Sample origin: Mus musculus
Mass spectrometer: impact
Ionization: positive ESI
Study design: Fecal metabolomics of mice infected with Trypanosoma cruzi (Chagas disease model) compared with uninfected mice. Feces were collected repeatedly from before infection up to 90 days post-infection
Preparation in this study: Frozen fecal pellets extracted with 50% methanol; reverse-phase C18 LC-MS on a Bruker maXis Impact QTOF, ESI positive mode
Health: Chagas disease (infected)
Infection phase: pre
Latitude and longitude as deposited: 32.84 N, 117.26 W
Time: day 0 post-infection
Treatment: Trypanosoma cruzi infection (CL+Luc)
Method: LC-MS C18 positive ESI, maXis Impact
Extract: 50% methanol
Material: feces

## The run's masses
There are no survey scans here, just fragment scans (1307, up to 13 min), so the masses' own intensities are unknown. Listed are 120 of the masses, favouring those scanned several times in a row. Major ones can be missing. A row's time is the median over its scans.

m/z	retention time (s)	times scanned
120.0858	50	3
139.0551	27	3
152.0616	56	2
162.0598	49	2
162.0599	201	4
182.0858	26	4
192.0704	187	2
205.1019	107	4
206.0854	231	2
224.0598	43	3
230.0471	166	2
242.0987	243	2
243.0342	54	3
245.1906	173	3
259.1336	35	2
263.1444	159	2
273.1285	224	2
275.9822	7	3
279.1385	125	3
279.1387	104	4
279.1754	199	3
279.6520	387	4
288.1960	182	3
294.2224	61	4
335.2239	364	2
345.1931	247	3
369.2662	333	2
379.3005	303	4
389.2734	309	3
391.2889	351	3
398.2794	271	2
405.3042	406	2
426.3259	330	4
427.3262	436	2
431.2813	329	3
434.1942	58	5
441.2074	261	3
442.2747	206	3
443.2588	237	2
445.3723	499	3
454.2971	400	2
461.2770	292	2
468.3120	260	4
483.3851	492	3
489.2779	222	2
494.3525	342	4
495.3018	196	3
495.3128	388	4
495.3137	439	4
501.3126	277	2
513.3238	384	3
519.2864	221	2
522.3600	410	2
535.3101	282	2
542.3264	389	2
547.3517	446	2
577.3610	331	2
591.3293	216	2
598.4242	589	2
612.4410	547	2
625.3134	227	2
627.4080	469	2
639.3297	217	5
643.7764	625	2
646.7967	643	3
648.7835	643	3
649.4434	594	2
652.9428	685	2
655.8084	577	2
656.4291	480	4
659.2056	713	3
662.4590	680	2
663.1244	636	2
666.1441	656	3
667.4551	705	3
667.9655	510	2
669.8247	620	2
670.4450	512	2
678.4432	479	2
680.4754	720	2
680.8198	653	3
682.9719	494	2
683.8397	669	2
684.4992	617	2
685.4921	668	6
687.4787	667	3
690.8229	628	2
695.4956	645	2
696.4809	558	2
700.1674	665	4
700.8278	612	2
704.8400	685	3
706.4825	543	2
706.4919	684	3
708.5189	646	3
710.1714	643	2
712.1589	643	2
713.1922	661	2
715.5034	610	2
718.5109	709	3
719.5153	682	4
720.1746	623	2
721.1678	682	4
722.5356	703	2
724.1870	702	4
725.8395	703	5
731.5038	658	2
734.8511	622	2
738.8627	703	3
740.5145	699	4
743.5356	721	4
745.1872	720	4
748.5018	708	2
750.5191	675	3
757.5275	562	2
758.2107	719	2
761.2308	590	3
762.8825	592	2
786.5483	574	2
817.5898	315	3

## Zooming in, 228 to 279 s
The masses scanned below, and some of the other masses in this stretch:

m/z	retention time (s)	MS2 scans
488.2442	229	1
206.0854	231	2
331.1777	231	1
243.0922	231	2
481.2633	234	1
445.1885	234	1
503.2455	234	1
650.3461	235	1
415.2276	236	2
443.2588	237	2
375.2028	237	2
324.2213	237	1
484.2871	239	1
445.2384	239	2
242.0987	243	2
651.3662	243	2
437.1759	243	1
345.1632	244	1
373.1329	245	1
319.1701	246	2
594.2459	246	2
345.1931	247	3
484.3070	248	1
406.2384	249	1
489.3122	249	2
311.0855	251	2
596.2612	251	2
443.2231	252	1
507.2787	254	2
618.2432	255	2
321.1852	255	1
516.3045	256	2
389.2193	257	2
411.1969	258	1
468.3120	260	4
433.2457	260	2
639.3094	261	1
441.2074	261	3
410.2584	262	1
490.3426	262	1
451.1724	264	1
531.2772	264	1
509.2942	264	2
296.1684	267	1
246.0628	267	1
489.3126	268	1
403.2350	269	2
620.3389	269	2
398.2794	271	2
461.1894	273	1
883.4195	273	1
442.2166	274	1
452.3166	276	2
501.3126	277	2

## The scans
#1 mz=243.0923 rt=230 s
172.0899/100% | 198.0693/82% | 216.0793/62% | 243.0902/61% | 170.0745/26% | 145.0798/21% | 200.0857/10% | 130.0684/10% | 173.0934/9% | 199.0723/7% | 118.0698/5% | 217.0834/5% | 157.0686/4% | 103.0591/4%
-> Losses from the precursor: HNCO to 200.0857, CH3NO to 198.0693. No formula scored well. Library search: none.

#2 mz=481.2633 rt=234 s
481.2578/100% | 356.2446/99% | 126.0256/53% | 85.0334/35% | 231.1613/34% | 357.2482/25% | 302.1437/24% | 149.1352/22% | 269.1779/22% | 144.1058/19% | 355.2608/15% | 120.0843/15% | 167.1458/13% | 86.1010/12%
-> Likely formula C21H40N2O8S ([M+H]+, ion C21H41N2O8S+). This scan alone may not settle the call. Estimated probability 0.72.
Ranked candidates for C21H40N2O8S [M+H]+:
C[N+](C)(C)CC(CC(=O)[O-])OC(=O)CCCCCCCCCCC(=O)NCCS(=O)(=O)O (in silico) 16%
none of these 84%
Peaks:
120.0843: C5H14NS+
231.1613: C12H23O4+
269.1779: C15H25O4+
302.1437: C14H24NO4S+ (C7H17NO4 lost)
355.2608: C19H35N2O4+ (C2H6O4S lost)
356.2446: C19H34NO5+ (C2H7NO3S lost)
481.2578: precursor

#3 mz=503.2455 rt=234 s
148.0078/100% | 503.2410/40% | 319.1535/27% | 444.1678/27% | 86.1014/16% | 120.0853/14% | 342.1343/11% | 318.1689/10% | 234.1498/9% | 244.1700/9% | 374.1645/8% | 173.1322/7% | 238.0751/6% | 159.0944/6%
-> Comes out with scan 2, and the two masses fit one molecule, C21H40N2O8S, as [M+H]+ there and [M+Na]+ here. So this ion is probably C21H40N2NaO8S+.
Ranked candidates for C21H40N2O8S [M+Na]+:
C[N+](C)(C)CC(CC(=O)[O-])OC(=O)CCCCCCCCCCC(=O)NCCS(=O)(=O)O (in silico) 14%
none of these 86%
Peaks:
120.0853: C5H14NS+
148.0078: C4H6NO3S+
238.0751: C8H16NO5S+
342.1343: C14H25NNaO5S+ (C7H15NO3 lost)
444.1678: C18H31NNaO8S+ (C3H9N lost)
503.2410: precursor

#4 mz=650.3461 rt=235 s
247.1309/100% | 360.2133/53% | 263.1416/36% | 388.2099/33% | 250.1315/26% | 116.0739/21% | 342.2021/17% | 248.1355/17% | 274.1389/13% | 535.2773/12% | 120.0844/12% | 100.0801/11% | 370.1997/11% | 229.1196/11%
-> Likely formula C31H47N5O10 ([M+H]+, ion C31H48N5O10+). Estimated probability 0.80. Likely class: Carboxylic acids and derivatives.
Peaks:
229.1196: C10H17N2O4+
247.1309: C10H19N2O5+
263.1416: C14H19N2O3+
370.1997: C17H28N3O6+
388.2099: C17H30N3O7+
535.2773: C26H39N4O8+ (C5H9NO2 lost)

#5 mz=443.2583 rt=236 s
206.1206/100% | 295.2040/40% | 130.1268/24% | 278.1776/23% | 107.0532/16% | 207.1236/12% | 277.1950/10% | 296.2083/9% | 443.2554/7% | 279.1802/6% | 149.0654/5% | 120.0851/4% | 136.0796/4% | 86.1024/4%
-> Likely formula C25H34N2O5 ([M+H]+, ion C25H35N2O5+). This scan alone may not settle the call. Estimated probability 0.73.
Peaks:
206.1206: C12H16NO2+
278.1776: C16H24NO3+ (C9H11NO2 lost)
295.2040: C16H27N2O3+ (C9H8O2 lost)
443.2554: precursor

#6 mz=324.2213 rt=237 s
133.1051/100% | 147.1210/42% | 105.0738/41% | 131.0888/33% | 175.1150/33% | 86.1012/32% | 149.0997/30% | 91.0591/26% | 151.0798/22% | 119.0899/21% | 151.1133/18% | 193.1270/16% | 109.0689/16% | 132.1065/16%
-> Best ion formula, uncertain: C18H30NO4+. Some main peaks are unassigned, so the spectrum may be mixed.

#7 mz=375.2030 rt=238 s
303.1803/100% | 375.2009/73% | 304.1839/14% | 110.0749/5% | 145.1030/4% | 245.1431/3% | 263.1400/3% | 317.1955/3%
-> Likely formula C16H32O8 ([M+Na]+, ion C16H32NaO8+). This scan alone may not settle the call. Estimated probability 0.89.
Ranked candidates for C16H32O8 [M+Na]+:
CCCOCCOCCOCCOCCOCCOCCC(=O)O 8%
CC(C)OCCOCCOCCOCCOCCOCCC(=O)O 6%
none of these 86%

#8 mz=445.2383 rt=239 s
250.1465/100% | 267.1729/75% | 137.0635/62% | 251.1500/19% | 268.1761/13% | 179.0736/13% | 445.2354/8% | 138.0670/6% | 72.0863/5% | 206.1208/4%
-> Likely formula C24H32N2O6 ([M+H]+, ion C24H33N2O6+). Estimated probability 0.84. Likely class: Phenols. This scan alone may not settle the call.
Ranked candidates for C24H32N2O6 [M+H]+:
JBIR-94, COc1cc(CCC(=O)NCCCCNC(=O)CCc2ccc(O)c(OC)c2)ccc1O 48%
none of these 52%
Peaks:
250.1465: C14H20NO3+ (C10H13NO3 lost)
267.1729: C14H23N2O3+ (C10H10O3 lost)
445.2354: precursor

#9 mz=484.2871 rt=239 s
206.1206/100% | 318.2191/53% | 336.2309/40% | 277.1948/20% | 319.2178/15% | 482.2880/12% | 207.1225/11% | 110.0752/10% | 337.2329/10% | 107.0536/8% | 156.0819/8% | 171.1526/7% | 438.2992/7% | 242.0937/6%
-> Best ion formula, uncertain: C27H38N3O5+. This scan alone may not settle the call. Estimated probability 0.65.
Ranked candidates for C27H37N3O5 [M+H]+:
CC(=O)NCCCCN(CCCNC(=O)CCc1ccc(O)cc1)C(=O)CCc1ccc(O)cc1 34%
none of these 66%
Peaks:
156.0819: C11H10N+
206.1206: C12H16NO2+
242.0937: C13H12N3O2+
318.2191: C18H28N3O2+ (C9H10O3 lost)
319.2178: C22H27N2+ (C5H11NO5 lost)
336.2309: C18H30N3O3+ (C9H8O2 lost)

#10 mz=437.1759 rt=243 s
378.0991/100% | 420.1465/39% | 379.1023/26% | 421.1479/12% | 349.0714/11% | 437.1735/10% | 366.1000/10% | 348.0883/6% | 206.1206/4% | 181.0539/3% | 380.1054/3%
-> Candidate ion formulas, none certain: C24H26ClN4O2+ 0.59; C24H25N2O6+ 0.12. If right, neutral C24H25ClN4O2, [M+H]+. If C24H26ClN4O2+: assigned product ions: 420.1465 C24H23ClN3O2+, 378.0991 C21H17ClN3O2+, 366.1000 C20H17ClN3O2+, 206.1206 C12H16NO2+. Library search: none.

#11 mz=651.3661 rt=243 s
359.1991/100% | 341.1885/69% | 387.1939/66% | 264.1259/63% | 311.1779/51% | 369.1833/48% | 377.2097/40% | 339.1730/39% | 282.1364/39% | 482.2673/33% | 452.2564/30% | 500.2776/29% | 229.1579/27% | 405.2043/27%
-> Likely formula C32H50N4O10 ([M+H]+, ion C32H51N4O10+). This scan alone may not settle the call. Estimated probability 0.86.
Ranked candidates for C32H50N4O10 [M+H]+:
CC(C)CC(NC(=O)C(Cc1ccccc1)NCC(=O)C(O)C(O)C(O)CO)C(=O)NC(CC(C)C)C(=O)N1CCCC1C(=O)O (in silico) 14%
none of these 86%
Peaks:
229.1579: C11H21N2O3+
264.1259: C14H18NO4+
282.1364: C14H20NO5+
311.1779: C19H23N2O2+
339.1730: C20H23N2O3+
341.1885: C20H25N2O3+
359.1991: C20H27N2O4+
369.1833: C21H25N2O4+
377.2097: C20H29N2O5+
387.1939: C21H27N2O5+
500.2776: C27H38N3O6+ (C5H13NO4 lost)

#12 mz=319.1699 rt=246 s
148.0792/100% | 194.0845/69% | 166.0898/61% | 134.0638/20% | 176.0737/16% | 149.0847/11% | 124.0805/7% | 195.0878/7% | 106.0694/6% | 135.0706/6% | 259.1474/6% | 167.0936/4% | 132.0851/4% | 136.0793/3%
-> Best ion formula, uncertain: C17H23N2O4+. This scan alone may not settle the call. Some main peaks are unassigned, so the spectrum may be mixed.

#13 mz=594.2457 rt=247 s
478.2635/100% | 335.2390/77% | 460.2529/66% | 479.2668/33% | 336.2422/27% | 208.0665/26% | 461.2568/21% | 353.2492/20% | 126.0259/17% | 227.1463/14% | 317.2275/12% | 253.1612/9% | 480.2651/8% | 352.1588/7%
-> Likely formula C26H43NO10S2 ([M+H]+, ion C26H44NO10S2+). Estimated probability 0.86.
Ranked candidates for C26H43NO10S2 [M+H]+:
CC(CCC(=O)NCCS(=O)(=O)O)C1CCC2C3C(=O)CC4CC(OS(=O)(=O)O)CCC4(C)C3CC(O)C12C (in silico) 4%
CC(CCC(=O)NCCS(=O)(=O)O)C1CCC2C3C(OS(=O)(=O)O)CC4CC(=O)CCC4(C)C3CC(O)C12C (in silico) 3%
CC(CCC(=O)NCCS(=O)(=O)O)C1CCC2C3C(O)CC4CC(=O)CCC4(C)C3CC(OS(=O)(=O)O)C12C (in silico) 3%
none of these 90%
Peaks:
208.0665: C7H14NO4S+
317.2275: C24H29+
335.2390: C24H31O+
352.1588: C18H26NO4S+
353.2492: C24H33O2+

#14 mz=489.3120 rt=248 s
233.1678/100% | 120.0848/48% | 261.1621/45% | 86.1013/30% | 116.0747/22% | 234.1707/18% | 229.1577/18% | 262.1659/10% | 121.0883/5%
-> The ion is C26H41N4O5+. Estimated probability 0.95. Likely class: Polypeptides. This scan alone may not settle the call.
Peaks:
229.1577: C11H21N2O3+
233.1678: C14H21N2O+
261.1621: C15H21N2O2+

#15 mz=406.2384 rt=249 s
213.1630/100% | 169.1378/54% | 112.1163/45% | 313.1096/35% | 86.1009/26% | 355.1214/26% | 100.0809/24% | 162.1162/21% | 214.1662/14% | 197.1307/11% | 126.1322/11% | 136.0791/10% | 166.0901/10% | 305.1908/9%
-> Best ion formula, uncertain: C21H32N3O5+. This scan alone may not settle the call. Some main peaks are unassigned, so the spectrum may be mixed.

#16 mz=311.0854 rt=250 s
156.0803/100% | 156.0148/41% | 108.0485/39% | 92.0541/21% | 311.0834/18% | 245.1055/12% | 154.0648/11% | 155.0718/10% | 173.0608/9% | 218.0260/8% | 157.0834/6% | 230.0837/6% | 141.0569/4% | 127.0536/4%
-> Tentatively Sulfadimethoxine, COc1cc(NS(=O)(=O)c2ccc(N)cc2)nc(OC)n1 (C12H14N4O4S, [M+H]+). This scan alone may not settle the call. Estimated probability 0.56.
Ranked candidates for C12H14N4O4S [M+H]+:
Sulfadimethoxine, COc1cc(NS(=O)(=O)c2ccc(N)cc2)nc(OC)n1 56%
Sulfadoxine, COc1ncnc(NS(=O)(=O)c2ccc(N)cc2)c1OC 5%
sulphamoprine, COc1cc(OC)nc(NS(=O)(=O)c2ccc(N)cc2)n1 4%
none of these 35%
Peaks:
92.0541: C3H10NS+
108.0485: C3H10NOS+
141.0569: C7H9O3+ (C5H6N4OS lost)
155.0718: C8H11O3+ (C4H4N4OS lost)
156.0803: C11H10N+ (CH5N3O4S lost)
218.0260: C6H8N3O4S+ (C6H7N lost)
245.1055: C12H13N4O2+ (H2O2S lost)
311.0834: precursor

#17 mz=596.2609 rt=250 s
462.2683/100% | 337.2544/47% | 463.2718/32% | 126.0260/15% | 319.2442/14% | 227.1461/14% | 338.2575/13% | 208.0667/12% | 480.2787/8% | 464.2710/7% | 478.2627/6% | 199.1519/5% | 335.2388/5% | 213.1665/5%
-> Tentatively 3-Sulfocholyltaurine, CC(CCC(=O)NCCS(=O)(=O)O)C1CCC2C3C(O)CC4CC(OS(=O)(=O)O)CCC4(C)C3CC(O)C12C or a related isomer (C26H45NO10S2, [M+H]+). Estimated probability 0.53.
Ranked candidates for C26H45NO10S2 [M+H]+:
3-Sulfocholyltaurine, CC(CCC(=O)NCCS(=O)(=O)O)C1CCC2C3C(O)CC4CC(OS(=O)(=O)O)CCC4(C)C3CC(O)C12C 40%
CC(CCC(=O)NCCS(=O)(=O)O)C1CCC2C3C(OS(=O)(=O)O)CC4CC(O)CCC4(C)C3CC(O)C12C 13%
CC(CCC(=O)NCCS(=O)(=O)O)C1CCC2C3C(OS(=O)(=O)O)C(O)C4CC(O)CCC4(C)C3CCC12C 6%
none of these 41%
Peaks:
199.1519: C12H23S+
208.0667: C7H14NO4S+
319.2442: C24H31+
335.2388: C24H31O+
337.2544: C24H33O+

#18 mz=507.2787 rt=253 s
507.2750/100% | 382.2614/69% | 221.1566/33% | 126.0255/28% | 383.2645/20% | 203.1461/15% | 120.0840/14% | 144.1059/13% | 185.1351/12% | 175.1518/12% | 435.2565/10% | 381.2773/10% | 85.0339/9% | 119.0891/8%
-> Best ion formula, uncertain: C23H43N2O8S+. Estimated probability 0.51.
Peaks:
119.0891: C6H15S+
120.0840: C5H14NS+
185.1351: C14H17+
435.2565: C20H39N2O6S+ (C3H4O2 lost)
507.2750: precursor

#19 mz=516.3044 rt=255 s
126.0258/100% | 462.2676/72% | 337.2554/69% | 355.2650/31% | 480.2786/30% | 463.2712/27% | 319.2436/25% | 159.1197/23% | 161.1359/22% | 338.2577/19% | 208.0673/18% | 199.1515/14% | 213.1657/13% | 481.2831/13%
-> The ion is C26H46NO7S+. Estimated probability 1.00. Likely class: Steroids and steroid derivatives.
Peaks:
159.1197: C9H19S+
161.1359: C9H21S+
199.1515: C12H23S+
213.1657: C16H21+
319.2436: C24H31+
355.2650: C24H35O2+
480.2786: C26H42NO5S+ (2 H2O lost)

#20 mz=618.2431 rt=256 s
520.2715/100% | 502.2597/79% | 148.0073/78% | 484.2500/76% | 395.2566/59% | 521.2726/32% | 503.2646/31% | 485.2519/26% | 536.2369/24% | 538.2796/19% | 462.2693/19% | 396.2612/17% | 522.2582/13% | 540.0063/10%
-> Elutes with scan 17, and the two masses fit one molecule, C26H45NO10S2, as [M+H]+ there and [M+Na]+ here. Tentatively 3-Sulfocholyltaurine, CC(CCC(=O)NCCS(=O)(=O)O)C1CCC2C3C(O)CC4CC(OS(=O)(=O)O)CCC4(C)C3CC(O)C12C or a related isomer (C26H45NO10S2, [M+Na]+). Estimated probability 0.51.
Ranked candidates for C26H45NO10S2 [M+Na]+:
3-Sulfocholyltaurine, CC(CCC(=O)NCCS(=O)(=O)O)C1CCC2C3C(O)CC4CC(OS(=O)(=O)O)CCC4(C)C3CC(O)C12C 13%
CC(CCC(=O)NCCS(=O)(=O)O)C1CCC2C3C(OS(=O)(=O)O)CC4CC(O)CCC4(C)C3CC(O)C12C 9%
CC(CCC(=O)NCCS(=O)(=O)O)C1CCC2C3C(OS(=O)(=O)O)C(O)C4CC(O)CCC4(C)C3CCC12C 7%
none of these 71%
Peaks:
148.0073: C4H6NO3S+
520.2715: C26H43NNaO6S+ (H2O4S lost)

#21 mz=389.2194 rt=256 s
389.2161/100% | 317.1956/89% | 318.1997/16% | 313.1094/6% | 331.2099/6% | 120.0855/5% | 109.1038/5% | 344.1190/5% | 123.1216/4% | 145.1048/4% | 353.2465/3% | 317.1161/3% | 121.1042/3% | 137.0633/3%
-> Tentatively CCCCOCCOCCOCCOCCOCCOCCC(=O)O (C17H34O8, [M+Na]+). This scan alone may not settle the call. Estimated probability 0.61.
Ranked candidates for C17H34O8 [M+Na]+:
CCCCOCCOCCOCCOCCOCCOCCC(=O)O 61%
none of these 39%
Peaks:
331.2099: C15H32NaO6+ (C2H2O2 lost)
389.2161: precursor

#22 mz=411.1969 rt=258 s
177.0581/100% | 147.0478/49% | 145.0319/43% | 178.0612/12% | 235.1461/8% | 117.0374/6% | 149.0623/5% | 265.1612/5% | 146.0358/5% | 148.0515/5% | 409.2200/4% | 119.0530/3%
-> Likely COc1cc(C=CC(=O)NCCCCNC(=O)C=Cc2ccc(O)cc2)ccc1O (C23H26N2O5, [M+H]+).

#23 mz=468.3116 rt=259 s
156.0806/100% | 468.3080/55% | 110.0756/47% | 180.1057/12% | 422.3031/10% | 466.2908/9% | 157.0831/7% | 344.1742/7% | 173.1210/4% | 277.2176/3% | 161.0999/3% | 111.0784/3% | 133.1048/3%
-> Likely formula C24H41N3O6 ([M+H]+, ion C24H42N3O6+). This scan alone may not settle the call. Estimated probability 0.73.
Peaks:
156.0806: C11H10N+
422.3031: C23H40N3O4+ (CH2O2 lost)
468.3080: precursor

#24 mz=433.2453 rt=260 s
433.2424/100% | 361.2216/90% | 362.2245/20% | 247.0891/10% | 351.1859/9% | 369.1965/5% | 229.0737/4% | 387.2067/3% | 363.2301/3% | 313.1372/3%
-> Best ion formula, uncertain: C19H38NaO9+. Estimated probability 0.86.
Ranked candidates for C19H38O9 [M+Na]+:
CCCCOCCOCCOCCOCCOCCOCCOCCC(=O)O 22%
none of these 78%
Peaks:
229.0737: C10H13O6+
433.2424: precursor

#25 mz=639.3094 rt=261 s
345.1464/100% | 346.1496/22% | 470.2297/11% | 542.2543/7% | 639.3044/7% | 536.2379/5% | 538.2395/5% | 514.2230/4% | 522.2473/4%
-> Best ion formula, uncertain: C33H43N4O9+. This scan alone may not settle the call. Estimated probability 0.72.
Peaks:
345.1464: C18H21N2O5+
470.2297: C25H32N3O6+ (C8H11NO3 lost)
536.2379: C29H34N3O7+ (C4H9NO2 lost)
538.2395: C32H32N3O5+
542.2543: C28H36N3O8+ (C5H7NO lost)
639.3044: precursor

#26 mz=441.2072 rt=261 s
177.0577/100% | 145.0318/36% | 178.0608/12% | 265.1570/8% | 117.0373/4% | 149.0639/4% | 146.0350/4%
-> Tentatively Diferuloyl putrescine, COc1cc(C=CC(=O)NCCCCNC(=O)C=Cc2ccc(O)c(OC)c2)ccc1O (C24H28N2O6, [M+H]+). This scan alone may not settle the call. Estimated probability 0.64.
Ranked candidates for C24H28N2O6 [M+H]+:
Diferuloyl putrescine, COc1cc(C=CC(=O)NCCCCNC(=O)C=Cc2ccc(O)c(OC)c2)ccc1O 64%
none of these 36%
Peaks:
265.1570: C14H21N2O3+ (C10H8O3 lost)

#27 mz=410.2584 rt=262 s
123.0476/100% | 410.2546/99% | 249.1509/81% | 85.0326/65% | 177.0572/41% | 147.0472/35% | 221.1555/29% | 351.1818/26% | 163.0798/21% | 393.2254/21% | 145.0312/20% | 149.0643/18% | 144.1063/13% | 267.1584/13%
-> Best ion formula, uncertain: C22H36NO6+.

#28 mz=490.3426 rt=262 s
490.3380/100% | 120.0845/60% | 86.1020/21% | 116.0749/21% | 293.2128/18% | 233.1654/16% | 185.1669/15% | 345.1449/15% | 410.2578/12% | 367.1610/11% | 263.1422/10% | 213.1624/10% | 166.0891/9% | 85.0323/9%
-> No formula scored well. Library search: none.

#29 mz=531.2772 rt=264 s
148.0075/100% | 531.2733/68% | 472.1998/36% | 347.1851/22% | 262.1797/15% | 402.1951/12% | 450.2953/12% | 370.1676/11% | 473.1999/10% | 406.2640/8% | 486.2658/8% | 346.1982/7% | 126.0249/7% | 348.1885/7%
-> Likely formula C23H44N2O8S ([M+Na]+, ion C23H44N2NaO8S+). Estimated probability 0.88.
Ranked candidates for C23H44N2O8S [M+Na]+:
C[N+](C)(C)CC(CC(=O)[O-])OC(=O)CCCCCCCCCCCCC(=O)NCCS(=O)(=O)O (in silico) 20%
none of these 80%
Peaks:
148.0075: C4H6NO3S+
370.1676: C16H29NNaO5S+ (C7H15NO3 lost)
406.2640: C20H40NO5S+ (C3H4NNaO3 lost)
472.1998: C20H35NNaO8S+ (C3H9N lost)
473.1999: C19H34N2NaO8S+ (C4H10 lost)
531.2733: precursor

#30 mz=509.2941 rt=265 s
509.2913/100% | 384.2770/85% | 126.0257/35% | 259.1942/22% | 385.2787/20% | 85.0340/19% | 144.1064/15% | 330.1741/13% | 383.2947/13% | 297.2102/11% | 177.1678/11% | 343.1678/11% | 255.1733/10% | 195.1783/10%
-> Elutes with scan 29, and the two masses fit one molecule, C23H44N2O8S, as [M+Na]+ there and [M+H]+ here. The ion is then C23H45N2O8S+.
Ranked candidates for C23H44N2O8S [M+H]+:
C[N+](C)(C)CC(CC(=O)[O-])OC(=O)CCCCCCCCCCCCC(=O)NCCS(=O)(=O)O (in silico) 22%
none of these 78%
Peaks:
255.1733: C13H23N2O3+
330.1741: C16H28NO4S+ (C7H17NO4 lost)
383.2947: C21H39N2O4+ (C2H6O4S lost)
384.2770: C21H38NO5+ (C2H7NO3S lost)
509.2913: precursor

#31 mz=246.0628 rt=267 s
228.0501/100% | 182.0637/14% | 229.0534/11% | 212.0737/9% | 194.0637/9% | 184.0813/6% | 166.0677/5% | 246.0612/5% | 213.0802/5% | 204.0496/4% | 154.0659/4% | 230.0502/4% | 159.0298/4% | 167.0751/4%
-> Candidate ion formulas, none certain: C9H12NO7+ 0.65. If right, neutral C9H11NO7, [M+H]+. If C9H12NO7+: assigned product ions: 228.0501 C9H10NO6+, 204.0496 C7H10NO6+. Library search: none.

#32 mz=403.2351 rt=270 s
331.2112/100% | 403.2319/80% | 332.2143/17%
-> Likely formula C18H36O8 ([M+Na]+, ion C18H36NaO8+). This scan alone may not settle the call. Estimated probability 0.78.
Ranked candidates for C18H36O8 [M+Na]+:
CC(O)COC(C)COC(C)COC(C)COC(C)COCCC(=O)O 23%
CCC(C)COCCOCCOCCOCCOCCOCCC(=O)O 9%
none of these 68%

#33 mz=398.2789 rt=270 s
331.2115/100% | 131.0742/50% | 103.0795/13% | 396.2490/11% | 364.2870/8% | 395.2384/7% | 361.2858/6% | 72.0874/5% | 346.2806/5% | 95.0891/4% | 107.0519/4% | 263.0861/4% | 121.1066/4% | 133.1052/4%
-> Appears at about the same time as scan 32, and the two masses fit one molecule, C18H36O8, as [M+Na]+ there and [M+NH4]+ here. So this ion is probably C18H40NO8+.
Peaks:
331.2115: C17H31O6+

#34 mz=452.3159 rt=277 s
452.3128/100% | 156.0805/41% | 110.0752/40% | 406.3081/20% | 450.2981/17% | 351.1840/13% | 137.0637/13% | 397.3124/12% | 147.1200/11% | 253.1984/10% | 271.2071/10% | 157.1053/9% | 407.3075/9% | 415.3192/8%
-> Best ion formula, uncertain: C24H42N3O5+. This scan alone may not settle the call.

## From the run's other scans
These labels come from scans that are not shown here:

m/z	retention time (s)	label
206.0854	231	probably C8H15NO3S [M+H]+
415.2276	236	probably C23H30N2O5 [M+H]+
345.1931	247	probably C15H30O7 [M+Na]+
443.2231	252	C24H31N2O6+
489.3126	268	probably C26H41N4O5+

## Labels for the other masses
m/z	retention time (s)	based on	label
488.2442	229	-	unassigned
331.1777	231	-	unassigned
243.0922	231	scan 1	unassigned
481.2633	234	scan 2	probably C21H40N2O8S [M+H]+
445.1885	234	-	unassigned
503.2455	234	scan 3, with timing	probably [M+Na]+ of the molecule that gives 481.2633 (C21H40N2O8S)
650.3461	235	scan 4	probably C31H47N5O10 [M+H]+
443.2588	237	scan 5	probably C25H34N2O5 [M+H]+
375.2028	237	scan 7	probably C16H32O8 [M+Na]+
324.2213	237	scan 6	tentatively C18H30NO4+ (the spectrum may be mixed)
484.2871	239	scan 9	tentatively C27H38N3O5+
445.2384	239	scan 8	probably C24H32N2O6 [M+H]+
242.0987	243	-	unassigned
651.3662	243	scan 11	probably C32H50N4O10 [M+H]+
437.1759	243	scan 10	unassigned
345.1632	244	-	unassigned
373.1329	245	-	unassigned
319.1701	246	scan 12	tentatively C17H23N2O4+ (the spectrum may be mixed)
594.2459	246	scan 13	probably C26H43NO10S2 [M+H]+
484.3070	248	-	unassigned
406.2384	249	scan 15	tentatively C21H32N3O5+ (the spectrum may be mixed)
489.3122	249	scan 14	probably C26H41N4O5+
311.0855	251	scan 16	tentatively Sulfadimethoxine, C12H14N4O4S [M+H]+, often an added standard
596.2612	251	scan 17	tentatively 3-Sulfocholyltaurine or an isomer, C26H45NO10S2 [M+H]+
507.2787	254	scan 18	tentatively C23H43N2O8S+
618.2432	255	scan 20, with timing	probably [M+Na]+ of the molecule that gives 596.2612 (tentatively 3-Sulfocholyltaurine or an isomer)
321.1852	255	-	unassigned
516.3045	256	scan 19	C26H46NO7S+
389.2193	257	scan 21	tentatively CCCCOCCOCCOCCOCCOCCOCCC(=O)O, C17H34O8 [M+Na]+, usually a lab contaminant
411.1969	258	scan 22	likely COc1cc(C=CC(=O)NCCCCNC(=O)C=Cc2ccc(O)cc2)ccc1O, C23H26N2O5 [M+H]+
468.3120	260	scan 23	probably C24H41N3O6 [M+H]+
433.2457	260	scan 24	tentatively C19H38NaO9+
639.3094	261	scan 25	tentatively C33H43N4O9+
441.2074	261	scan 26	tentatively Diferuloyl putrescine, C24H28N2O6 [M+H]+
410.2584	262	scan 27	tentatively C22H36NO6+
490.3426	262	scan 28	unassigned
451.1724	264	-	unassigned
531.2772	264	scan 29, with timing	probably [M+Na]+ of the molecule that gives 509.2942 (C23H44N2O8S)
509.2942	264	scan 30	probably C23H44N2O8S [M+H]+
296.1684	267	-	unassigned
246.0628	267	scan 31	unassigned
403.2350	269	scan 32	probably C18H36O8 [M+Na]+
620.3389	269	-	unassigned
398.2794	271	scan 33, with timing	probably [M+NH4]+ of the molecule that gives 403.2350 (C18H36O8)
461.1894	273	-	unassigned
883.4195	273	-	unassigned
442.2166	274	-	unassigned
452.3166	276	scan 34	tentatively C24H42N3O5+
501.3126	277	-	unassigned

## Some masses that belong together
- At 234 s, 2 masses probably come from one molecule, C21H40N2O8S: 481.2633 [M+H]+ and 503.2455 [M+Na]+.
- At 251 s, 2 masses probably come from one molecule, tentatively 3-Sulfocholyltaurine or an isomer (C26H45NO10S2): 596.2612 [M+H]+ and 618.2432 [M+Na]+.
- At 264 s, 2 masses probably come from one molecule, C23H44N2O8S: 509.2942 [M+H]+ and 531.2772 [M+Na]+.
- At 269 s, 2 masses probably come from one molecule, C18H36O8: 403.2350 [M+Na]+ and 398.2794 [M+NH4]+.